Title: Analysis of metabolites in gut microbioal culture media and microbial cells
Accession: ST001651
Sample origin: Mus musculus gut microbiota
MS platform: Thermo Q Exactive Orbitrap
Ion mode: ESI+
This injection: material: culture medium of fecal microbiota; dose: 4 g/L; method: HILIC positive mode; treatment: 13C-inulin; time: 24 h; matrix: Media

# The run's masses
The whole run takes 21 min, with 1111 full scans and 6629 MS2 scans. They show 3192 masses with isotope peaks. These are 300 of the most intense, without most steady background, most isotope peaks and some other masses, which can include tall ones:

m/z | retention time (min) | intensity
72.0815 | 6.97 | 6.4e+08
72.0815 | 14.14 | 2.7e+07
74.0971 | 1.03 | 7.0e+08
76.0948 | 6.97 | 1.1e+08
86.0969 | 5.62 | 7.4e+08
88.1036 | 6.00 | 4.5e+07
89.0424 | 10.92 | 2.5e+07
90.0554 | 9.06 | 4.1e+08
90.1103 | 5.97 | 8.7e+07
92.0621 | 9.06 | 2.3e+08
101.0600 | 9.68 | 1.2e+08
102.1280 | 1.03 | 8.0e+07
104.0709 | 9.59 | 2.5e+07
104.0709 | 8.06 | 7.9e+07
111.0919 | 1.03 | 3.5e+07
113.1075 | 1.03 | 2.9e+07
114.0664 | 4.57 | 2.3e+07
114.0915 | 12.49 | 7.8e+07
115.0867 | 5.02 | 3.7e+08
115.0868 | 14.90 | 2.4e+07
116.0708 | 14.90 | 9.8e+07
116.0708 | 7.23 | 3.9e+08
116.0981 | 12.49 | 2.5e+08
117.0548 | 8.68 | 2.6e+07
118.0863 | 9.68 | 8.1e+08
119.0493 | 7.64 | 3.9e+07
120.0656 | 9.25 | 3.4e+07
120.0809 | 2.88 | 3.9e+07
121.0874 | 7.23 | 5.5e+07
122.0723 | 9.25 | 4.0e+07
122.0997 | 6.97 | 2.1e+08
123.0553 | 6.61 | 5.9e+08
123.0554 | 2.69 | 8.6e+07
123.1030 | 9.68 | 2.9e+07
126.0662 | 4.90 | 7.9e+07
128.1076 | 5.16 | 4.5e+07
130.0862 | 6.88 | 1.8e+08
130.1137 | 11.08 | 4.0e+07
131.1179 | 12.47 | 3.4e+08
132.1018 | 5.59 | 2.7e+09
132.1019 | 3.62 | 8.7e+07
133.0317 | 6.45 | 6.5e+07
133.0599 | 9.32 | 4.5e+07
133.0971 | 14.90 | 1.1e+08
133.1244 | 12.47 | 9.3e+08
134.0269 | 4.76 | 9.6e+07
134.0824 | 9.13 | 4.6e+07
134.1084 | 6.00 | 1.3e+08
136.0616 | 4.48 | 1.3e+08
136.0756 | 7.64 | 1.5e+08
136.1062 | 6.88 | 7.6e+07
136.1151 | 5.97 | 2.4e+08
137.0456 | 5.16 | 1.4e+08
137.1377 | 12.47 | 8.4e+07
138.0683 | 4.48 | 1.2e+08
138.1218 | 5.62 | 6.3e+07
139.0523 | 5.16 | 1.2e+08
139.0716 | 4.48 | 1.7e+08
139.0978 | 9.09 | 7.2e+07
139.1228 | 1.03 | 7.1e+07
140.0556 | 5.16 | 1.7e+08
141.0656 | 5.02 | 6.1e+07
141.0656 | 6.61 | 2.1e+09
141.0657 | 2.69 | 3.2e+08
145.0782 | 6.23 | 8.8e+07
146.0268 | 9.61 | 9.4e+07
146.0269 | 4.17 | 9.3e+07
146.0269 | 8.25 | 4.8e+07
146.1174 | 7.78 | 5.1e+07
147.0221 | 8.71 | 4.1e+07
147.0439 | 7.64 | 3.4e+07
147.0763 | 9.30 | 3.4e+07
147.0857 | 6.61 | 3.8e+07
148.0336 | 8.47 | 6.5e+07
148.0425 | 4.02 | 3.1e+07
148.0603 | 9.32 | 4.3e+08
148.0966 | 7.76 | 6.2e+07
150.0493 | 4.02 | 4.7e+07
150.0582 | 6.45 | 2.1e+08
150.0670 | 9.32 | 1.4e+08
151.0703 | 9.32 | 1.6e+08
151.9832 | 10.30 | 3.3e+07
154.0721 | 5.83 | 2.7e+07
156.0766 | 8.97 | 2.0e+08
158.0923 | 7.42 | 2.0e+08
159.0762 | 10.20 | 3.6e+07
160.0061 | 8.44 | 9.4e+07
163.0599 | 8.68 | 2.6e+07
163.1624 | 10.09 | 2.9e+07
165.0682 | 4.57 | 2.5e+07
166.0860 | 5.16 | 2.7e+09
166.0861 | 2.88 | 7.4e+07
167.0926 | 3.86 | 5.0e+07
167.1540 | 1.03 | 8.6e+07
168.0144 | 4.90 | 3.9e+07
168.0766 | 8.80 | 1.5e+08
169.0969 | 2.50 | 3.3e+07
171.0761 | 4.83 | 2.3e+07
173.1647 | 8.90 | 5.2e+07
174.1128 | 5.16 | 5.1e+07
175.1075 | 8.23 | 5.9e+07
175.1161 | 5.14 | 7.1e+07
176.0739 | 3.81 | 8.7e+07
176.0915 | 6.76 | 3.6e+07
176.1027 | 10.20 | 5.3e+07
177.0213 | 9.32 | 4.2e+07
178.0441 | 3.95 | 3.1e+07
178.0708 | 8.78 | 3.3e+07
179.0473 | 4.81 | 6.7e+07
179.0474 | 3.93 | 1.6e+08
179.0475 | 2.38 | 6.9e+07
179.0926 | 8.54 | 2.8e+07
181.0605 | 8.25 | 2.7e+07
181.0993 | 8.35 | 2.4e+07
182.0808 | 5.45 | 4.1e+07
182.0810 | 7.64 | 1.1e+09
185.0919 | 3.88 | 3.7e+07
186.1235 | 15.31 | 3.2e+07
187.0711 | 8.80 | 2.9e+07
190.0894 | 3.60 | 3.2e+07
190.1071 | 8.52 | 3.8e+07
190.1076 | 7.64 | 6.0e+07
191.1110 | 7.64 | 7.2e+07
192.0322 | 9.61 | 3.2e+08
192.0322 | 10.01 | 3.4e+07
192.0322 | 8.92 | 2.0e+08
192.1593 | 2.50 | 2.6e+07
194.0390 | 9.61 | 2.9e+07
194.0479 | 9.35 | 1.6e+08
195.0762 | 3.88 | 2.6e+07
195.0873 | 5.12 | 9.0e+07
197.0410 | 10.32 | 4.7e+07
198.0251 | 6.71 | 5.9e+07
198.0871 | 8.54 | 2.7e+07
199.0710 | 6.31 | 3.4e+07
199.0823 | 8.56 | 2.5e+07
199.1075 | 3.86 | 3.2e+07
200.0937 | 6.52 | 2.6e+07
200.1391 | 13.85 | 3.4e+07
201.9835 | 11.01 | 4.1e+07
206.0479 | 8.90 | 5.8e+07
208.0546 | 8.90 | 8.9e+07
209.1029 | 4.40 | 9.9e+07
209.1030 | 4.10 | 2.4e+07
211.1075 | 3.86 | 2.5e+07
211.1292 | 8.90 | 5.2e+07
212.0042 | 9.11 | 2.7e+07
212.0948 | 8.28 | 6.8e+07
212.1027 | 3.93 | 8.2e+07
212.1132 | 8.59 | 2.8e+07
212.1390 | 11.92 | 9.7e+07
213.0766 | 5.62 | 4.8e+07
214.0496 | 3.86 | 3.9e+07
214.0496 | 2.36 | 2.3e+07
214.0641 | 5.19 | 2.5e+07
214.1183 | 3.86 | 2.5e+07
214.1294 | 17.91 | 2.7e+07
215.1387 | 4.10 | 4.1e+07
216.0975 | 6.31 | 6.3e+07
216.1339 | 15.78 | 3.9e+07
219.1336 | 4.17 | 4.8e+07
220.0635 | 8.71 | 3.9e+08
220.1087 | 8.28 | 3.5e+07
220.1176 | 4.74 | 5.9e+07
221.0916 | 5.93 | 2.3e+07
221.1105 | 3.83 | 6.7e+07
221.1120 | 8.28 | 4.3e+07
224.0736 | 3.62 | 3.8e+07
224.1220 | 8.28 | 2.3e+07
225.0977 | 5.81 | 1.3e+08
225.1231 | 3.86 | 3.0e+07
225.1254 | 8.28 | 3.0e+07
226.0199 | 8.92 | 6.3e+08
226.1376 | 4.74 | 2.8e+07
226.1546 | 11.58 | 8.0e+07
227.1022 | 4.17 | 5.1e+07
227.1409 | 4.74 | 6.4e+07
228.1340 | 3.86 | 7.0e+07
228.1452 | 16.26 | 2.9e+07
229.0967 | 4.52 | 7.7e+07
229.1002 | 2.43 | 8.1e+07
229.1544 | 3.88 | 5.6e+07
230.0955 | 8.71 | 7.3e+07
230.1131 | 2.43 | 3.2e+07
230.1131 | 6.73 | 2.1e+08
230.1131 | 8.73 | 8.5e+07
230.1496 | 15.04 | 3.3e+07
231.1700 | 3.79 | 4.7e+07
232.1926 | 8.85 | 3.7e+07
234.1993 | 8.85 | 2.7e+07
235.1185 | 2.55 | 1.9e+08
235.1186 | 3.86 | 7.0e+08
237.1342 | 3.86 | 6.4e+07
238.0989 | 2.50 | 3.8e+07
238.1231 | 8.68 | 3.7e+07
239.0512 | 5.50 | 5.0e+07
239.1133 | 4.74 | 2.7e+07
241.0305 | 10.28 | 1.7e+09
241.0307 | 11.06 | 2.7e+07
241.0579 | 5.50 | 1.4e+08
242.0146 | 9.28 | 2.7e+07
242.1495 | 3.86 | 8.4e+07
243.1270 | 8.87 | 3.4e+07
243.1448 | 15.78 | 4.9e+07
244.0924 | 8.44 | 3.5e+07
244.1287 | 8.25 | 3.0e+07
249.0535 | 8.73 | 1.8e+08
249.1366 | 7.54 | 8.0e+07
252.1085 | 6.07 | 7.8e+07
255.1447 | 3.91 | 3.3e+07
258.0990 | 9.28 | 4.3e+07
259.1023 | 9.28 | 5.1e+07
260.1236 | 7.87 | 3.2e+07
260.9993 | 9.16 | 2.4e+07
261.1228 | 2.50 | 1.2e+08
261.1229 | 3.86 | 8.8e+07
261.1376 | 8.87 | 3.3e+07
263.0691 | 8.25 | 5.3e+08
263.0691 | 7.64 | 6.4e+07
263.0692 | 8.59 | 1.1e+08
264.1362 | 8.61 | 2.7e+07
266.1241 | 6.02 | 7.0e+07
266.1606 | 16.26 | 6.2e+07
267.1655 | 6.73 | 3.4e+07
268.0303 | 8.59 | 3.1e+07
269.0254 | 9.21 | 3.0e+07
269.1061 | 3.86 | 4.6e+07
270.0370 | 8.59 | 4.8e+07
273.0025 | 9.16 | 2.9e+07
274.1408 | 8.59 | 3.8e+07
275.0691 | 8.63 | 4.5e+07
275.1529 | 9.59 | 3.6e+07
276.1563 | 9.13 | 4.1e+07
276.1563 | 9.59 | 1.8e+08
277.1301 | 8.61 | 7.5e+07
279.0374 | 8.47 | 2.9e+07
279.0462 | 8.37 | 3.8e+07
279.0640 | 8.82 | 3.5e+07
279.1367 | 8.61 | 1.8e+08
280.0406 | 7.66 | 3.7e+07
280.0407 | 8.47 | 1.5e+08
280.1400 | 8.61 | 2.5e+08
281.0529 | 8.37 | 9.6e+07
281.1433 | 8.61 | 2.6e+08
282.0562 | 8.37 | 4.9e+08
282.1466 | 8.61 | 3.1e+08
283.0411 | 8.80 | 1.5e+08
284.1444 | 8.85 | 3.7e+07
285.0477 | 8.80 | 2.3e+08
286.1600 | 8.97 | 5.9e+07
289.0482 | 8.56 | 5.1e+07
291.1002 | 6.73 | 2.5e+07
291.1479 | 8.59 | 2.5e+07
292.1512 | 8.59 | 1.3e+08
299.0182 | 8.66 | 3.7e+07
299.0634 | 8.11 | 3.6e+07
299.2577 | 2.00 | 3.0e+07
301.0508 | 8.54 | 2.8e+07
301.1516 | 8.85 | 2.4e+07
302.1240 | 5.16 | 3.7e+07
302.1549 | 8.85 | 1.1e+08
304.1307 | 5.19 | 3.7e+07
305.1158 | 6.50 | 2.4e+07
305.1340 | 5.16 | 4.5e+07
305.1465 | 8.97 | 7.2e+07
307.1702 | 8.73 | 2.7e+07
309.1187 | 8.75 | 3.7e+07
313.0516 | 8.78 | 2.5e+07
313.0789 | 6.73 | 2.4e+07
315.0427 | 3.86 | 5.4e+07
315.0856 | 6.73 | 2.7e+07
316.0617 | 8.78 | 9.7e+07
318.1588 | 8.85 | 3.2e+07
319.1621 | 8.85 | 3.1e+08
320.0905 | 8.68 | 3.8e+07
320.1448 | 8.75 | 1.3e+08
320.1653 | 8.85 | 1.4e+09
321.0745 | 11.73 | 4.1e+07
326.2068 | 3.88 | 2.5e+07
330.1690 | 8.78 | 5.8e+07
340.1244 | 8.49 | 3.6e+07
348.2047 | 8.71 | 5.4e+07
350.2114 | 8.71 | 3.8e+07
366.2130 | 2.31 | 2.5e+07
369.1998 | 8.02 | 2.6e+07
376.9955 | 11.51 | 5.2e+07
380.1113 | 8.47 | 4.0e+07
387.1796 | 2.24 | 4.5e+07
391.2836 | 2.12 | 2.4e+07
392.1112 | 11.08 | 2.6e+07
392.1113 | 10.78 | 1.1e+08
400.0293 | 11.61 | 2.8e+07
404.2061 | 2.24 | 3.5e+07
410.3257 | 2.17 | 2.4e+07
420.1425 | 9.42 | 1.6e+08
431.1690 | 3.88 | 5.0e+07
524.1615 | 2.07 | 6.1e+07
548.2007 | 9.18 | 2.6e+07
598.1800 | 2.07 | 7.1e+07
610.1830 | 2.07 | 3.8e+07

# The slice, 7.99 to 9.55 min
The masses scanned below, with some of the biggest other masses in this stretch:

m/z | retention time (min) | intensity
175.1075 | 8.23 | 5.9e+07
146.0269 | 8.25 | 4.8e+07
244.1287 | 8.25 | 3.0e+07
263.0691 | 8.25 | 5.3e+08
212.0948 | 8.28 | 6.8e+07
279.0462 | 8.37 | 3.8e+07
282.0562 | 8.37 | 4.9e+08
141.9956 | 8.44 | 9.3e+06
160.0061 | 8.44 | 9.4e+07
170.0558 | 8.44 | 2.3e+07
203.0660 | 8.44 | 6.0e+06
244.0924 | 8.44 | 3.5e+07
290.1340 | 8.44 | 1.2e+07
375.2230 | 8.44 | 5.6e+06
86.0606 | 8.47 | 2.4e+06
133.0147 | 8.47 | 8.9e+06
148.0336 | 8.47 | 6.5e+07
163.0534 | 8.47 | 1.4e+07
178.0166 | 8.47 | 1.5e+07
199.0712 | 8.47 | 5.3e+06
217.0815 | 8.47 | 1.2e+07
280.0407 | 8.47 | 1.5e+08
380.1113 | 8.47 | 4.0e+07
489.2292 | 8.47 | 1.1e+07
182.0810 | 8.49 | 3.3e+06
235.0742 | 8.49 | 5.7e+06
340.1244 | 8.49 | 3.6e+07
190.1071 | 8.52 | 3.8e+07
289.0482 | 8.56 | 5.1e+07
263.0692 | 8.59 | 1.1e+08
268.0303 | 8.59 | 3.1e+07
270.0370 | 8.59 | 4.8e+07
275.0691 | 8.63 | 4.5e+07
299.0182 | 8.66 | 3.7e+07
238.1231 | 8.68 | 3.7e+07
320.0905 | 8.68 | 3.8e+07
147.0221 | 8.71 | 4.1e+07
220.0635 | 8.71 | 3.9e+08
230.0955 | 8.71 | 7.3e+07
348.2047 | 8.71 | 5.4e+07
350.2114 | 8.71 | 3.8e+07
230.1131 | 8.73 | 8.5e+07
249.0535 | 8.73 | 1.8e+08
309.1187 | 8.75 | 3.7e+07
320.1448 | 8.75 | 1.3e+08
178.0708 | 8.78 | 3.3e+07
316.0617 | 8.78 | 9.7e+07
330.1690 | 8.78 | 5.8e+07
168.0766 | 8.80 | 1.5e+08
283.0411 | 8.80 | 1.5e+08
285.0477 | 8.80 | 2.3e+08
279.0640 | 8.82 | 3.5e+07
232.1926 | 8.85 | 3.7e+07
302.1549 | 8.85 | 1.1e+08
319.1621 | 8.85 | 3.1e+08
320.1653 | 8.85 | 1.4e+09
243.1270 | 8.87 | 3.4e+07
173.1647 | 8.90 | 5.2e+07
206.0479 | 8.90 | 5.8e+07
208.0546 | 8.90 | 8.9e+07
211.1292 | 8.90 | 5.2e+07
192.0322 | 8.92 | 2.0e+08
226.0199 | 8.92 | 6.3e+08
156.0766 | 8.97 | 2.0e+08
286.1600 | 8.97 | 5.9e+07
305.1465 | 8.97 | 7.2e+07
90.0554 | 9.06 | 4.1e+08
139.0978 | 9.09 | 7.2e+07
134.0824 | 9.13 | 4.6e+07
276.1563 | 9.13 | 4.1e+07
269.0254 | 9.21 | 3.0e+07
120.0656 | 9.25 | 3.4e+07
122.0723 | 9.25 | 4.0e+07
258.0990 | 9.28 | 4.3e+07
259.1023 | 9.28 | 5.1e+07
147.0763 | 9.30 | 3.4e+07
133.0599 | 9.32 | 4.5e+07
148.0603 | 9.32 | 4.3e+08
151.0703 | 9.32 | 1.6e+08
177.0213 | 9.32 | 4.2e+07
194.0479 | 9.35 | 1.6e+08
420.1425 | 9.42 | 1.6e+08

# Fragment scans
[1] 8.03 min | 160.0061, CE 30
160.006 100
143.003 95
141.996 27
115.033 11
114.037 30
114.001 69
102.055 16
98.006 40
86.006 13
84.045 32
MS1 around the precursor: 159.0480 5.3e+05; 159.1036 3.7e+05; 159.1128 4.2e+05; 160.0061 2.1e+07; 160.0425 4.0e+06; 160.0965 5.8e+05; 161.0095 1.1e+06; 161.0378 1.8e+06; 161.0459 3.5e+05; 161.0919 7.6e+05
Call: Composition C5H6NO3S+; not identified further.
Peaks:
- 84.045 C4H6NO+ loss of CO2S
- 86.006 C3H4NS+ loss of C2H2O3
- 98.006 C4H4NS+ loss of CH2O3
- 114.001 C4H4NOS+ loss of CH2O2
- 141.996 C5H4NO2S+ loss of H2O
- 143.003 C5H5NO2S+•
- 160.006 C5H6NO3S+ (precursor)

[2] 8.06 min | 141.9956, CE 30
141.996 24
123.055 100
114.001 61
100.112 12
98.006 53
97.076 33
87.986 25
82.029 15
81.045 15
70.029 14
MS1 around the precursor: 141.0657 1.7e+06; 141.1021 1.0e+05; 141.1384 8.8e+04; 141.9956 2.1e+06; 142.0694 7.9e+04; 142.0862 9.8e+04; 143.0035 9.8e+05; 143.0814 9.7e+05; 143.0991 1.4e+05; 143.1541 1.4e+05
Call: Elutes with scan 1, which has this ion among its fragments, so it may be a piece broken off in the ion source. Going by this scan only: Tentative composition C5H4NO2S+.
Peaks:
- 70.029 C3H4NO+ loss of C2OS
- 82.029 C4H4NO+ loss of COS
- 87.986 C2H2NOS+ loss of C3H2O
- 98.006 C4H4NS+ loss of CO2
- 114.001 C4H4NOS+ loss of CO
- 141.996 C5H4NO2S+ (precursor)

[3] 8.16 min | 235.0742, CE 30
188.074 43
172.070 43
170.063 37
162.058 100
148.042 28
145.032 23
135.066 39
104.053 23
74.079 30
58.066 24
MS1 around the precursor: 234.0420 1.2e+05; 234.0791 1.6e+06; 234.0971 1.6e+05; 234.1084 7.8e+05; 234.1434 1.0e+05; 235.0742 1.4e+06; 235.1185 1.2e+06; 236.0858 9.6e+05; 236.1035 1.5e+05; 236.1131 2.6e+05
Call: Tentative composition C8H15N2O4S+. The spectrum may be mixed.
Peaks:
- 58.066 C3H8N+
- 104.053 C4H10NS+
- 145.032 C6H9O2S+ loss of C2H6N2O2
- 148.042 C5H10NO2S+ loss of C3H5NO2
- 162.058 C6H12NO2S+ loss of C2H3NO2

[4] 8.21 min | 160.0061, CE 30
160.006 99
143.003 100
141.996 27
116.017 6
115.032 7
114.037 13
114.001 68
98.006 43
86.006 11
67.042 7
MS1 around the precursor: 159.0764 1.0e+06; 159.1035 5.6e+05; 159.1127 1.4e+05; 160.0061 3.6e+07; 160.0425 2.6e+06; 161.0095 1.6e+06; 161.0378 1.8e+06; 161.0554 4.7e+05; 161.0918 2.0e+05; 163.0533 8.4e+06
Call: Composition C5H6NO3S+; not identified further.
Peaks:
- 86.006 C3H4NS+ loss of C2H2O3
- 98.006 C4H4NS+ loss of CH2O3
- 114.001 C4H4NOS+ loss of CH2O2
- 116.017 C4H6NOS+ loss of CO2
- 141.996 C5H4NO2S+ loss of H2O
- 143.003 C5H5NO2S+•
- 160.006 C5H6NO3S+ (precursor)

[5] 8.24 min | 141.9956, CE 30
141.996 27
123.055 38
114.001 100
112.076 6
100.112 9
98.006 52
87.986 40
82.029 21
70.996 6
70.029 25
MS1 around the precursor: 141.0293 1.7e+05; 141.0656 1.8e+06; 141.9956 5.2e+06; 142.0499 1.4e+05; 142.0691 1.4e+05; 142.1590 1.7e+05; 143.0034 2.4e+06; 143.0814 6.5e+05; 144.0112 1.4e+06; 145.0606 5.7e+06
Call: This mass peaks at the same time as that of scan 1, which has this ion among its fragments, so it may be a piece formed before the scan. Going by this scan only: Tentative composition C5H4NO2S+.
Peaks:
- 70.029 C3H4NO+ loss of C2OS
- 70.996 C3H3S+ loss of C2HNO2
- 82.029 C4H4NO+ loss of COS
- 87.986 C2H2NOS+ loss of C3H2O
- 98.006 C4H4NS+ loss of CO2
- 114.001 C4H4NOS+ loss of CO
- 141.996 C5H4NO2S+ (precursor)

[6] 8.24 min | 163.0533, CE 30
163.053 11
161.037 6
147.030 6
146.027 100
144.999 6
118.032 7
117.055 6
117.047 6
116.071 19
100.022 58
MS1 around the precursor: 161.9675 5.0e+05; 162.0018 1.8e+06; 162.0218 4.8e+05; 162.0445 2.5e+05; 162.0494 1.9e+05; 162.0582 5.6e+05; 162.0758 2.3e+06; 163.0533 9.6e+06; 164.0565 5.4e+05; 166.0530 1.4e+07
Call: Composition C5H11N2O2S+; not identified further.
Peaks:
- 100.022 C4H6NS+ loss of CH5NO2
- 116.071 C5H10NO2+ loss of HNS
- 117.047 C4H9N2S+ loss of CH2O2
- 118.032 C4H8NOS+ loss of CH3NO
- 146.027 C5H8NO2S+ loss of NH3
- 163.053 C5H11N2O2S+ (precursor)
Possible structures for C5H10N2O2S [M+H]+ (probability):
- 2-amino-3-(2-iminoethylsulfanyl)propanoic acid, N=CCSCC(N)C(=O)O 15%
- NCC1NC(C(=O)O)CS1 (in silico) 5%
- not listed 80%

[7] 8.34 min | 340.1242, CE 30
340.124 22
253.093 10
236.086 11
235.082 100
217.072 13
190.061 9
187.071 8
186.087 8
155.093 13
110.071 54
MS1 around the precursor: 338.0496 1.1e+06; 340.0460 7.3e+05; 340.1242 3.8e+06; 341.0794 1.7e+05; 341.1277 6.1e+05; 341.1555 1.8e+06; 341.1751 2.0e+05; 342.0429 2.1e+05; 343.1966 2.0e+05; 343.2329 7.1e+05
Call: Candidate ion formulas, none certain: C13H18N5O6+, score 0.76. If right, neutral C13H17N5O6, [M+H]+. Under C13H18N5O6+: assigned ions: 253.093 C10H13N4O4+, 235.082 C10H11N4O3+, 190.061 C9H8N3O2+, 187.071 C7H11N2O4+, 186.087 C7H12N3O3+, 155.093 C6H11N4O+, 110.071 C5H8N3+.

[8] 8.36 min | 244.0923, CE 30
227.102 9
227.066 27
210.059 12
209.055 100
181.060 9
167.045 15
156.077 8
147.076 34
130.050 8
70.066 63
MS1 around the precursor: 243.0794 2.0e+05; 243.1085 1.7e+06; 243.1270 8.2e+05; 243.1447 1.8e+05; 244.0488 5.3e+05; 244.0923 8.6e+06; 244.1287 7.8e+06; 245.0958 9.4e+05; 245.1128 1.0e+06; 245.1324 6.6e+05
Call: Composition C9H14N3O5+; not identified further.
Peaks:
- 70.066 C4H8N+
- 130.050 C5H8NO3+
- 147.076 C5H11N2O3+ loss of C4H3NO2
- 156.077 C6H10N3O2+ loss of C3H4O3
- 167.045 C7H7N2O3+ loss of C2H7NO2
- 181.060 C8H9N2O3+ loss of CH5NO2
- 209.055 C9H9N2O4+ loss of H2O + NH3
- 227.066 C9H11N2O5+ loss of NH3

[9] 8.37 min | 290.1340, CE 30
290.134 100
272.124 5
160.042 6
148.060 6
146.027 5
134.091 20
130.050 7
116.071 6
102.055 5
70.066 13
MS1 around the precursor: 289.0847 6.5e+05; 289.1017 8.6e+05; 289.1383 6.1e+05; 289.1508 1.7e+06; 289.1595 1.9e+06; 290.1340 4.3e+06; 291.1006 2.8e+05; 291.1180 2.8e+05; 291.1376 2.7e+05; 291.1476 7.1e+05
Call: Neutral losses: H2O to 272.124. Small ions: 130.050 C5H8NO3+, 116.071 C5H10NO2+, 102.055 C4H8NO2+, 70.066 C4H8N+.

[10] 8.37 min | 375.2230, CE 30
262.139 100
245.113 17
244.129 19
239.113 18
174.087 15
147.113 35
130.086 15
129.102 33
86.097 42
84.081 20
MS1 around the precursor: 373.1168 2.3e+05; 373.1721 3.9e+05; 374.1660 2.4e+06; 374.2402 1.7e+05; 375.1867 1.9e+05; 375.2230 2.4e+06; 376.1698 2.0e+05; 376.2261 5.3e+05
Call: [M+H]+ of C16H30N4O6; a weak lead is aspartylisoleucyllysine, CCC(C)C(NC(=O)C(N)CC(=O)O)C(=O)NC(CCCCN)C(=O)O or something close to it.
Peaks:
- 84.081 C5H10N+
- 86.097 C5H12N+
- 129.102 C6H13N2O+
- 130.086 C6H12NO2+
- 147.113 C6H15N2O2+
- 174.087 C6H12N3O3+
- 244.129 C10H18N3O4+
- 245.113 C10H17N2O5+
- 262.139 C10H20N3O5+

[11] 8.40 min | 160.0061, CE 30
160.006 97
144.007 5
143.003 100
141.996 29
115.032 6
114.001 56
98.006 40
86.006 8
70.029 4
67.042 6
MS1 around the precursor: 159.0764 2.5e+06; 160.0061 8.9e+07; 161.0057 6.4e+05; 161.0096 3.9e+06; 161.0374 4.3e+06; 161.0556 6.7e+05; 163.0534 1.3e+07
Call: Composition C5H6NO3S+; not identified further.
Peaks:
- 86.006 C3H4NS+ loss of C2H2O3
- 98.006 C4H4NS+ loss of CH2O3
- 114.001 C4H4NOS+ loss of CH2O2
- 141.996 C5H4NO2S+ loss of H2O
- 143.003 C5H5NO2S+•
- 160.006 C5H6NO3S+ (precursor)

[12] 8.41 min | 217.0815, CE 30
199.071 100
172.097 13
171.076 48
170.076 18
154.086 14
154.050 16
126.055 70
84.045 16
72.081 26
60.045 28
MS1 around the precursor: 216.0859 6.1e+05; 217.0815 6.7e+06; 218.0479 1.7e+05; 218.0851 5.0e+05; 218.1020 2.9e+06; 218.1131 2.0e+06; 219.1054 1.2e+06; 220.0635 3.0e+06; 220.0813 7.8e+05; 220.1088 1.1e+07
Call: Composition C8H13N2O5+; not identified further.
Peaks:
- 60.045 C2H6NO+
- 72.081 C4H10N+
- 84.045 C4H6NO+
- 126.055 C6H8NO2+ loss of C2H5NO3
- 154.050 C7H8NO3+ loss of CH5NO2
- 171.076 C7H11N2O3+ loss of CH2O2
- 199.071 C8H11N2O4+ loss of H2O

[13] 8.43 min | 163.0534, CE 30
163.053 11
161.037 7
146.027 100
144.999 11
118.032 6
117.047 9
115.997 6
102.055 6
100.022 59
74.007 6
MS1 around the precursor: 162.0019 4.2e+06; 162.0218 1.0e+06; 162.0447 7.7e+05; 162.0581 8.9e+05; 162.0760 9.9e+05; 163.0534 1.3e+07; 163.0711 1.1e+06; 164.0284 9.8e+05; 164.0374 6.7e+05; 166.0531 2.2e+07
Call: Composition C5H11N2O2S+; not identified further.
Peaks:
- 74.007 C2H4NS+ loss of C3H7NO2
- 100.022 C4H6NS+ loss of CH5NO2
- 102.055 C4H8NO2+ loss of CH3NS
- 117.047 C4H9N2S+ loss of CH2O2
- 118.032 C4H8NOS+ loss of CH3NO
- 146.027 C5H8NO2S+ loss of NH3
- 163.053 C5H11N2O2S+ (precursor)
Possible structures for C5H10N2O2S [M+H]+ (probability):
- 2-amino-3-(2-iminoethylsulfanyl)propanoic acid, N=CCSCC(N)C(=O)O 20%
- NCC1NC(C(=O)O)CS1 (in silico) 13%
- not listed 67%

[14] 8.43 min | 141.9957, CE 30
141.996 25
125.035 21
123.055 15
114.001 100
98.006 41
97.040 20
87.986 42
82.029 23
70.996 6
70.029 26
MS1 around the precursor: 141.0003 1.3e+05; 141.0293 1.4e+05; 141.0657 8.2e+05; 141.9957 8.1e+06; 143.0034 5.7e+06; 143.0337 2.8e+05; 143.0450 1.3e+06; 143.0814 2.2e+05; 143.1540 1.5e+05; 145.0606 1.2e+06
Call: This mass peaks at the same time as that of scan 1, whose fragments include this mass, so it may be a piece formed before the scan. From this scan alone: Tentative composition C5H4NO2S+.
Peaks:
- 70.029 C3H4NO+ loss of C2OS
- 70.996 C3H3S+ loss of C2HNO2
- 82.029 C4H4NO+ loss of COS
- 87.986 C2H2NOS+ loss of C3H2O
- 98.006 C4H4NS+ loss of CO2
- 114.001 C4H4NOS+ loss of CO
- 141.996 C5H4NO2S+ (precursor)

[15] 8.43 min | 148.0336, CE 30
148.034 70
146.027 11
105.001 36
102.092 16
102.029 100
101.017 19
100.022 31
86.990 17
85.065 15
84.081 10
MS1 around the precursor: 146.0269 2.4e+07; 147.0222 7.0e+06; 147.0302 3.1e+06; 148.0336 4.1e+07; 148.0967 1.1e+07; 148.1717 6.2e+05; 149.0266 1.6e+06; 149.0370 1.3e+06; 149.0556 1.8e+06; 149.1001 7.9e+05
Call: Composition C5H8NO2S+; not identified further. The selected precursor is its M+2 isotope peak.

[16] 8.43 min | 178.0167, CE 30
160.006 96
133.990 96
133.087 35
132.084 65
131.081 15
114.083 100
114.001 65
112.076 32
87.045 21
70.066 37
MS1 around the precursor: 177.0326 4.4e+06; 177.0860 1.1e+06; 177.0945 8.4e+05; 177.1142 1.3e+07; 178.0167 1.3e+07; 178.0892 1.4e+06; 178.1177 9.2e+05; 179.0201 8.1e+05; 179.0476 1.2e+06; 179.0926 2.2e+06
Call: Likely formula C5H7NO4S ([M+H]+, ion C5H8NO4S+).
Peaks:
- 70.066 C4H8N+
- 87.045 C4H7O2+ loss of CHNO2S
- 114.001 C4H4NOS+ loss of CH2O2 + H2O
- 133.990 C3H4NO3S+ loss of C2H4O
- 160.006 C5H6NO3S+ loss of H2O

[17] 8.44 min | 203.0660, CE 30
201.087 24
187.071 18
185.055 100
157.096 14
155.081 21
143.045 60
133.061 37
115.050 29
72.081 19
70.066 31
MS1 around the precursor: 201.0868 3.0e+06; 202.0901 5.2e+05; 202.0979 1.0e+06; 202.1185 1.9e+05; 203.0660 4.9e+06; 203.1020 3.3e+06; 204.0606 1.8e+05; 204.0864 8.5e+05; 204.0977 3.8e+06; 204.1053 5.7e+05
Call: Composition C7H11N2O5+; not identified further.
Peaks:
- 70.066 C4H8N+
- 72.081 C4H10N+
- 115.050 C4H7N2O2+ loss of C3H4O3
- 133.061 C4H9N2O3+ loss of C3H2O2
- 143.045 C5H7N2O3+ loss of C2H4O2
- 185.055 C7H9N2O4+ loss of H2O

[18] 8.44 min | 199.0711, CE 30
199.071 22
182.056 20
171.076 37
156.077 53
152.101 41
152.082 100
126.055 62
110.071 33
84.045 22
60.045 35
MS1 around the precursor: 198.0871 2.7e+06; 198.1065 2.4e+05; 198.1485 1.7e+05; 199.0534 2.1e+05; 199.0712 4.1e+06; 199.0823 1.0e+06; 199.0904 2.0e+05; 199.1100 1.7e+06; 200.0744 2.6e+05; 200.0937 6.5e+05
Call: Comes out with scan 12, whose fragments include this mass, so it may be a piece broken off in the ion source. From this scan alone: Composition C8H11N2O4+; not identified further.

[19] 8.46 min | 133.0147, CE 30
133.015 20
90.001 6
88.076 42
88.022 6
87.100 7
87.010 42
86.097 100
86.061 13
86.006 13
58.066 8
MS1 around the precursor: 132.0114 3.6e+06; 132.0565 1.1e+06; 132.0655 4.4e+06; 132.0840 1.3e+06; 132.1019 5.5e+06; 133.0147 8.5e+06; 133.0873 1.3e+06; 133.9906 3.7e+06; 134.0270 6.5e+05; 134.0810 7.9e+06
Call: Neutral losses: CH2O2 to 87.010.

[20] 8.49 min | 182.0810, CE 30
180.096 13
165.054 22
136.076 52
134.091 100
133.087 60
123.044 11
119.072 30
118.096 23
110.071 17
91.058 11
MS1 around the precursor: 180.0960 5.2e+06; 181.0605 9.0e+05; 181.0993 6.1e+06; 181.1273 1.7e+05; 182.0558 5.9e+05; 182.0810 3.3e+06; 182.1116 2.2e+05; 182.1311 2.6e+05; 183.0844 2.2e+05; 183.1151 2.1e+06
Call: Composition C9H12NO3+; not identified further.

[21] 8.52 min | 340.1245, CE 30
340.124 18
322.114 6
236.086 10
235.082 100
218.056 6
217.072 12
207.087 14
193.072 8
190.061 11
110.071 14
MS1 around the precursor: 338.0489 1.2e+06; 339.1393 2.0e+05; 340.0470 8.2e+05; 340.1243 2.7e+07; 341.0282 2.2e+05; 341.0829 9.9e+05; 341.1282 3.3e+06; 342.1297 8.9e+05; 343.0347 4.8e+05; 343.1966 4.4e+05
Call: Candidate ion formulas, none certain: C13H18N5O6+, score 0.78. If right, neutral C13H17N5O6, [M+H]+. Under C13H18N5O6+: assigned product ions: 322.114 C13H16N5O5+, 235.082 C10H11N4O3+, 218.056 C10H8N3O3+, 190.061 C9H8N3O2+, 110.071 C5H8N3+.

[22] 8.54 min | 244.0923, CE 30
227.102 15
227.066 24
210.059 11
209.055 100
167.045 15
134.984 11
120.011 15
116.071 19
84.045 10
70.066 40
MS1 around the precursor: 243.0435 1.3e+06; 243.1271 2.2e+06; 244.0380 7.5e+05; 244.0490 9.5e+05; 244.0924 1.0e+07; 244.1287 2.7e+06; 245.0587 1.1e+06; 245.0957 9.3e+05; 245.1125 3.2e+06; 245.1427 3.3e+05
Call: Composition C9H14N3O5+; not identified further.
Peaks:
- 70.066 C4H8N+
- 84.045 C4H6NO+
- 116.071 C5H10NO2+
- 167.045 C7H7N2O3+ loss of C2H7NO2
- 209.055 C9H9N2O4+ loss of H2O + NH3
- 227.066 C9H11N2O5+ loss of NH3

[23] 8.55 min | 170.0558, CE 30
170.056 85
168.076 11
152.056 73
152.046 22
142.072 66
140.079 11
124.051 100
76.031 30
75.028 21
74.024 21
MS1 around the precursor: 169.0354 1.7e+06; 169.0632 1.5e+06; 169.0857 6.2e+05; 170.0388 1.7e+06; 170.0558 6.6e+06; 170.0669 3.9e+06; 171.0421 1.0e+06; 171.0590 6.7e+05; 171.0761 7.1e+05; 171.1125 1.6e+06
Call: Likely formula C6H7N3O3 ([M+H]+, ion C6H8N3O3+).

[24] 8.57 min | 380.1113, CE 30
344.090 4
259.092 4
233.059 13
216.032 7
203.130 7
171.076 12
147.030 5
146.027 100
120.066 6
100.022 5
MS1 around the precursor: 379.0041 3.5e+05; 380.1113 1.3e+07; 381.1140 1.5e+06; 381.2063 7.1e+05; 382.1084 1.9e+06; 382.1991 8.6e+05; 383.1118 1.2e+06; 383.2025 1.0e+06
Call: Likely formula C13H21N3O8S ([M+H]+, ion C13H22N3O8S+).
Peaks:
- 100.022 C4H6NS+
- 120.066 C4H10NO3+
- 146.027 C5H8NO2S+
- 171.076 C7H11N2O3+
- 216.032 C8H10NO4S+
- 233.059 C8H13N2O4S+

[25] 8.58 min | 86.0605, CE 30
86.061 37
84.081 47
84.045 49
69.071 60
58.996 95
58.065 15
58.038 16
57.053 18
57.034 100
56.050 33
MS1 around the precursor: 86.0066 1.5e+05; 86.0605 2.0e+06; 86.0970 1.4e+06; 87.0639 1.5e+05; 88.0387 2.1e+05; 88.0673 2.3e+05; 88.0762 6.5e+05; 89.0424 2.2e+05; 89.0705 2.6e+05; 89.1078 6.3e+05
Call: Neutral losses: CO to 58.065, CH2O to 56.050. Small ions: 84.045 C4H6NO+, 58.065 C3H8N+.

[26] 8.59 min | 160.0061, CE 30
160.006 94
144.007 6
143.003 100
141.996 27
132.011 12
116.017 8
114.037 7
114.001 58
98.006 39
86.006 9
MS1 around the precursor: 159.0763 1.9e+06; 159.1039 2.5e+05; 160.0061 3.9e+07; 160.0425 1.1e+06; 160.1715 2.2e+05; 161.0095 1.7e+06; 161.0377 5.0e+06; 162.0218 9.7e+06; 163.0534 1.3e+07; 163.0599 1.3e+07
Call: Composition C5H6NO3S+; not identified further.
Peaks:
- 86.006 C3H4NS+ loss of C2H2O3
- 98.006 C4H4NS+ loss of CH2O3
- 114.001 C4H4NOS+ loss of CH2O2
- 116.017 C4H6NOS+ loss of CO2
- 132.011 C4H6NO2S+ loss of CO
- 141.996 C5H4NO2S+ loss of H2O
- 143.003 C5H5NO2S+•
- 160.006 C5H6NO3S+ (precursor)

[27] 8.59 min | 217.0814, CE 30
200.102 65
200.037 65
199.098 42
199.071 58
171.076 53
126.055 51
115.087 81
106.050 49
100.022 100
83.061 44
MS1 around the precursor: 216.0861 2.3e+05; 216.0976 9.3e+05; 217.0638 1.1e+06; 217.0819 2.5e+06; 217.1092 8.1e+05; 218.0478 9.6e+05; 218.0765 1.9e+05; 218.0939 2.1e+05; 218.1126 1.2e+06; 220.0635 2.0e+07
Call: Tentative composition C8H13N2O5+.
Peaks:
- 83.061 C4H7N2+
- 106.050 C3H8NO3+
- 115.087 C5H11N2O+
- 126.055 C6H8NO2+ loss of C2H5NO3
- 171.076 C7H11N2O3+ loss of CH2O2
- 199.071 C8H11N2O4+ loss of H2O

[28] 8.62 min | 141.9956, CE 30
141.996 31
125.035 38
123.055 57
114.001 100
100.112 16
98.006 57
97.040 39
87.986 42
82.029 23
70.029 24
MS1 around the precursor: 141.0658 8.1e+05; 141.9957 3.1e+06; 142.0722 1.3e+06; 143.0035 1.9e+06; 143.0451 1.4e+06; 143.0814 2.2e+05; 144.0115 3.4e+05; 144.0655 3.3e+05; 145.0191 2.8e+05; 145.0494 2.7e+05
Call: This mass peaks at the same time as that of scan 1, whose fragments include this mass, so it may be a piece broken off in the ion source. Without that clue: Tentative composition C5H4NO2S+.
Peaks:
- 70.029 C3H4NO+ loss of C2OS
- 82.029 C4H4NO+ loss of COS
- 87.986 C2H2NOS+ loss of C3H2O
- 98.006 C4H4NS+ loss of CO2
- 114.001 C4H4NOS+ loss of CO
- 141.996 C5H4NO2S+ (precursor)

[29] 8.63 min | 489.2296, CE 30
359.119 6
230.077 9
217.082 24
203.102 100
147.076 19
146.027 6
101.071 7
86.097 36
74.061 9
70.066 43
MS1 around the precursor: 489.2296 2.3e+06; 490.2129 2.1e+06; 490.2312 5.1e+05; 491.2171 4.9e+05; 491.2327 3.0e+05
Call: Likely formula C19H32N6O9 ([M+H]+, ion C19H33N6O9+). Likely class: Polypeptides.
Peaks:
- 70.066 C4H8N+
- 74.061 C3H8NO+
- 86.097 C5H12N+
- 101.071 C4H9N2O+
- 147.076 C5H11N2O3+
- 203.102 C8H15N2O4+
- 217.082 C8H13N2O5+
- 230.077 C8H12N3O5+
- 359.119 C13H19N4O8+

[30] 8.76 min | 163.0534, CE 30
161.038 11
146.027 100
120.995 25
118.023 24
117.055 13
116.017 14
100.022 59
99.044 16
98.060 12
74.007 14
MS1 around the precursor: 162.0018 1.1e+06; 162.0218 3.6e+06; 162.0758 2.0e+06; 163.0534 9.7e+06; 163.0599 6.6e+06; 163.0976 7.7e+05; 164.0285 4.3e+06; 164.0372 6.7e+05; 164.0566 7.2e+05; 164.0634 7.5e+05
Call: Composition C5H11N2O2S+; not identified further.
Peaks:
- 74.007 C2H4NS+ loss of C3H7NO2
- 98.060 C5H8NO+ loss of H3NOS
- 99.044 C5H7O2+ loss of H4N2S
- 100.022 C4H6NS+ loss of CH5NO2
- 116.017 C4H6NOS+ loss of CH5NO
- 146.027 C5H8NO2S+ loss of NH3
Possible structures for C5H10N2O2S [M+H]+ (probability):
- 2-amino-3-(2-iminoethylsulfanyl)propanoic acid, N=CCSCC(N)C(=O)O 15%
- NCC1NC(C(=O)O)CS1 (in silico) 5%
- not listed 80%

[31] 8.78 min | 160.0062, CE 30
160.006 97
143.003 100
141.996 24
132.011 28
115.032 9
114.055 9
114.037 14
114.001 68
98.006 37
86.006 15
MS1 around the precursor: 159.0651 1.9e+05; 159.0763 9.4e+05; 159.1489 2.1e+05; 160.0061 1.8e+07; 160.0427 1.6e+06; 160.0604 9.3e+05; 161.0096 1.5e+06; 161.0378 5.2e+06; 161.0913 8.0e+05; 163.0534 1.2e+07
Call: Likely formula C5H5NO3S ([M+H]+, ion C5H6NO3S+).
Peaks:
- 86.006 C3H4NS+ loss of C2H2O3
- 98.006 C4H4NS+ loss of CH2O3
- 114.001 C4H4NOS+ loss of CH2O2
- 132.011 C4H6NO2S+ loss of CO
- 141.996 C5H4NO2S+ loss of H2O
- 143.003 C5H5NO2S+•
- 160.006 C5H6NO3S+ (precursor)
Possible structures for C5H5NO3S [M+H]+ (probability):
- O=C(O)C1=NC=CS(O)=C1 (in silico) 18%
- not listed 82%

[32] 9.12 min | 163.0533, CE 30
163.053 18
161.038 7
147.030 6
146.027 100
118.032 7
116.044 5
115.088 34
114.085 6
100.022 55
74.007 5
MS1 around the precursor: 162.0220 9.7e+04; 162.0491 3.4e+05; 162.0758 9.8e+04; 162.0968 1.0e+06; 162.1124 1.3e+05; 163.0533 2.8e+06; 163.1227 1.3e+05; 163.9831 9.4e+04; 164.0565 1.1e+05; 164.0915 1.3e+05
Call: Composition C5H11N2O2S+; not identified further.
Peaks:
- 74.007 C2H4NS+ loss of C3H7NO2
- 100.022 C4H6NS+ loss of CH5NO2
- 118.032 C4H8NOS+ loss of CH3NO
- 146.027 C5H8NO2S+ loss of NH3
- 163.053 C5H11N2O2S+ (precursor)
Possible structures for C5H10N2O2S [M+H]+ (probability):
- 2-amino-3-(2-iminoethylsulfanyl)propanoic acid, N=CCSCC(N)C(=O)O 20%
- NCC1NC(C(=O)O)CS1 (in silico) 13%
- not listed 67%

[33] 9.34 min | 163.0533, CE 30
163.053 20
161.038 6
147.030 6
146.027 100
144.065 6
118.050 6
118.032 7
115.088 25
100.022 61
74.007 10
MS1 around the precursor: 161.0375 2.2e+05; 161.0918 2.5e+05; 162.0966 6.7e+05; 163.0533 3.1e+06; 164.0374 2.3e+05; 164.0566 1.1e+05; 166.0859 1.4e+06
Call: Composition C5H11N2O2S+; not identified further.
Peaks:
- 74.007 C2H4NS+ loss of C3H7NO2
- 100.022 C4H6NS+ loss of CH5NO2
- 118.032 C4H8NOS+ loss of CH3NO
- 146.027 C5H8NO2S+ loss of NH3
- 163.053 C5H11N2O2S+ (precursor)
Possible structures for C5H10N2O2S [M+H]+ (probability):
- 2-amino-3-(2-iminoethylsulfanyl)propanoic acid, N=CCSCC(N)C(=O)O 20%
- NCC1NC(C(=O)O)CS1 (in silico) 13%
- not listed 67%

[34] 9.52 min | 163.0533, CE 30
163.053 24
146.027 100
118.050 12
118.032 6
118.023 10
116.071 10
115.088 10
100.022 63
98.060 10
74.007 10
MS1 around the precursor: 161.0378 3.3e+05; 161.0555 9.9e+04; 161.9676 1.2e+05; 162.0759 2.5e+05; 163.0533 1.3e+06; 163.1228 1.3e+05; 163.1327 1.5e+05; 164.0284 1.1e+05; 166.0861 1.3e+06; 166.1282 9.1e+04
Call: Composition C5H11N2O2S+; not identified further. Likely class: Carboxylic acids and derivatives.
Peaks:
- 74.007 C2H4NS+ loss of C3H7NO2
- 98.060 C5H8NO+ loss of H3NOS
- 100.022 C4H6NS+ loss of CH5NO2
- 116.071 C5H10NO2+ loss of HNS
- 118.032 C4H8NOS+ loss of CH3NO
- 146.027 C5H8NO2S+ loss of NH3
- 163.053 C5H11N2O2S+ (precursor)

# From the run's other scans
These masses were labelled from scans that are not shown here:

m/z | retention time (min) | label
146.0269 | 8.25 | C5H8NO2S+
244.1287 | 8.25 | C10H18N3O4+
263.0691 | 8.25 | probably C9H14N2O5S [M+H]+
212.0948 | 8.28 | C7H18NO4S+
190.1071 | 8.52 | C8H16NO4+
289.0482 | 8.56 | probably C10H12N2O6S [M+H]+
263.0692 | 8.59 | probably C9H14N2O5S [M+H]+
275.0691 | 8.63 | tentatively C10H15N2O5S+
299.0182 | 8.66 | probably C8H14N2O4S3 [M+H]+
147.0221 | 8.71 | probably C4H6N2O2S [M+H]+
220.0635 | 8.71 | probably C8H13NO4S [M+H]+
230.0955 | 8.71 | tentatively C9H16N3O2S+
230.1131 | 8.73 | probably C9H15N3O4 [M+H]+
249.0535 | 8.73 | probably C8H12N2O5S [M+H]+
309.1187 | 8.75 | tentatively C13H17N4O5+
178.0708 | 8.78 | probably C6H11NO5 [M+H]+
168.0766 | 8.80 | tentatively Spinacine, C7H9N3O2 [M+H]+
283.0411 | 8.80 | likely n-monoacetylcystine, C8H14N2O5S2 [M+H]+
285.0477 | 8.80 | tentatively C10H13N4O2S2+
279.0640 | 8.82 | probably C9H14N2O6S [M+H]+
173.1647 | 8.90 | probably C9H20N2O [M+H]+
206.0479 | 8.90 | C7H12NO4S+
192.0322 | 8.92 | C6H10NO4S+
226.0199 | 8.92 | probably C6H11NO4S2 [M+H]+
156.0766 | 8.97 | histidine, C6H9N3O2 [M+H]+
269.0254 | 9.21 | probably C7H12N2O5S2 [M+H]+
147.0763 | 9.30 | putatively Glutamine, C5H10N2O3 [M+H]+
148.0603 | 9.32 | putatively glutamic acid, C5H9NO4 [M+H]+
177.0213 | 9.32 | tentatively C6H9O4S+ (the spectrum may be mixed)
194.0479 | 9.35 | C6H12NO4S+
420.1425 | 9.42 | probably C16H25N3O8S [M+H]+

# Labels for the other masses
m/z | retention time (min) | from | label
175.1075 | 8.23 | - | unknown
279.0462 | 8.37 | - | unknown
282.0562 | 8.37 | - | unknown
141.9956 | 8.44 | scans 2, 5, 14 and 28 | tentatively C5H4NO2S+
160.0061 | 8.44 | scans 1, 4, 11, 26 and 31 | probably C5H5NO3S [M+H]+
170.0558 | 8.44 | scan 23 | probably C6H7N3O3 [M+H]+
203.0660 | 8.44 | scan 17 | C7H11N2O5+
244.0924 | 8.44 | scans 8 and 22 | C9H14N3O5+
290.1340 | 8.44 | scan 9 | unknown
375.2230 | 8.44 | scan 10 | tentatively aspartylisoleucyllysine or an isomer, C16H30N4O6 [M+H]+
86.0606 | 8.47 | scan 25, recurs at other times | unknown (perhaps background, or a peak's tail)
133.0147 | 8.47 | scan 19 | unknown
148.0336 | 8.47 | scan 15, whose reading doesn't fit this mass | unknown
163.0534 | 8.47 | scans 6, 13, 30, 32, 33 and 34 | C5H11N2O2S+
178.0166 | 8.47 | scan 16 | probably C5H7NO4S [M+H]+
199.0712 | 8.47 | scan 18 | probably C8H11N2O4+
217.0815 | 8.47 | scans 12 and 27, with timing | C8H13N2O5+, probably an in-source fragment of the molecule that gives 489.2292 (C19H32N6O9)
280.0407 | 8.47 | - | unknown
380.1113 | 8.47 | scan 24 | probably C13H21N3O8S [M+H]+
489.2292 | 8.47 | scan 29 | probably C19H32N6O9 [M+H]+
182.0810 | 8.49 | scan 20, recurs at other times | probably C9H12NO3+ (perhaps background, or a peak's tail)
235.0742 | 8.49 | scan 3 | tentatively C8H15N2O4S+ (the spectrum may be mixed)
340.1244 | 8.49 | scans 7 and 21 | unknown
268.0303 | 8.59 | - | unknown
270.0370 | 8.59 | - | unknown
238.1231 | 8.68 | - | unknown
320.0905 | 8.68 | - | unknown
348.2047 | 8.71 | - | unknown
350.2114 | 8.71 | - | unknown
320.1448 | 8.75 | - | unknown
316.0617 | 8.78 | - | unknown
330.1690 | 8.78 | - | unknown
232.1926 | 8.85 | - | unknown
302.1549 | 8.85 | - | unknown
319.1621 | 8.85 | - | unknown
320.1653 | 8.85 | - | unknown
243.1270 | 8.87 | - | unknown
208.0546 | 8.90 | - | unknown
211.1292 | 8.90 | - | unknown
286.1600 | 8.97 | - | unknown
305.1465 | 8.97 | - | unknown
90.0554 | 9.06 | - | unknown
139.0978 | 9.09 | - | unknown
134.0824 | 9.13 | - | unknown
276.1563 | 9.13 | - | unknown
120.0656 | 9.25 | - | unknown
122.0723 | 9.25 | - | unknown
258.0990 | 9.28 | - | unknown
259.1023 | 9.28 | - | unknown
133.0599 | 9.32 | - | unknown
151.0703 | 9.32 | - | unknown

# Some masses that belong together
- At 8.47 min, 2 masses probably come from one molecule, C19H32N6O9: 489.2292 [M+H]+ and 217.0815 fragment.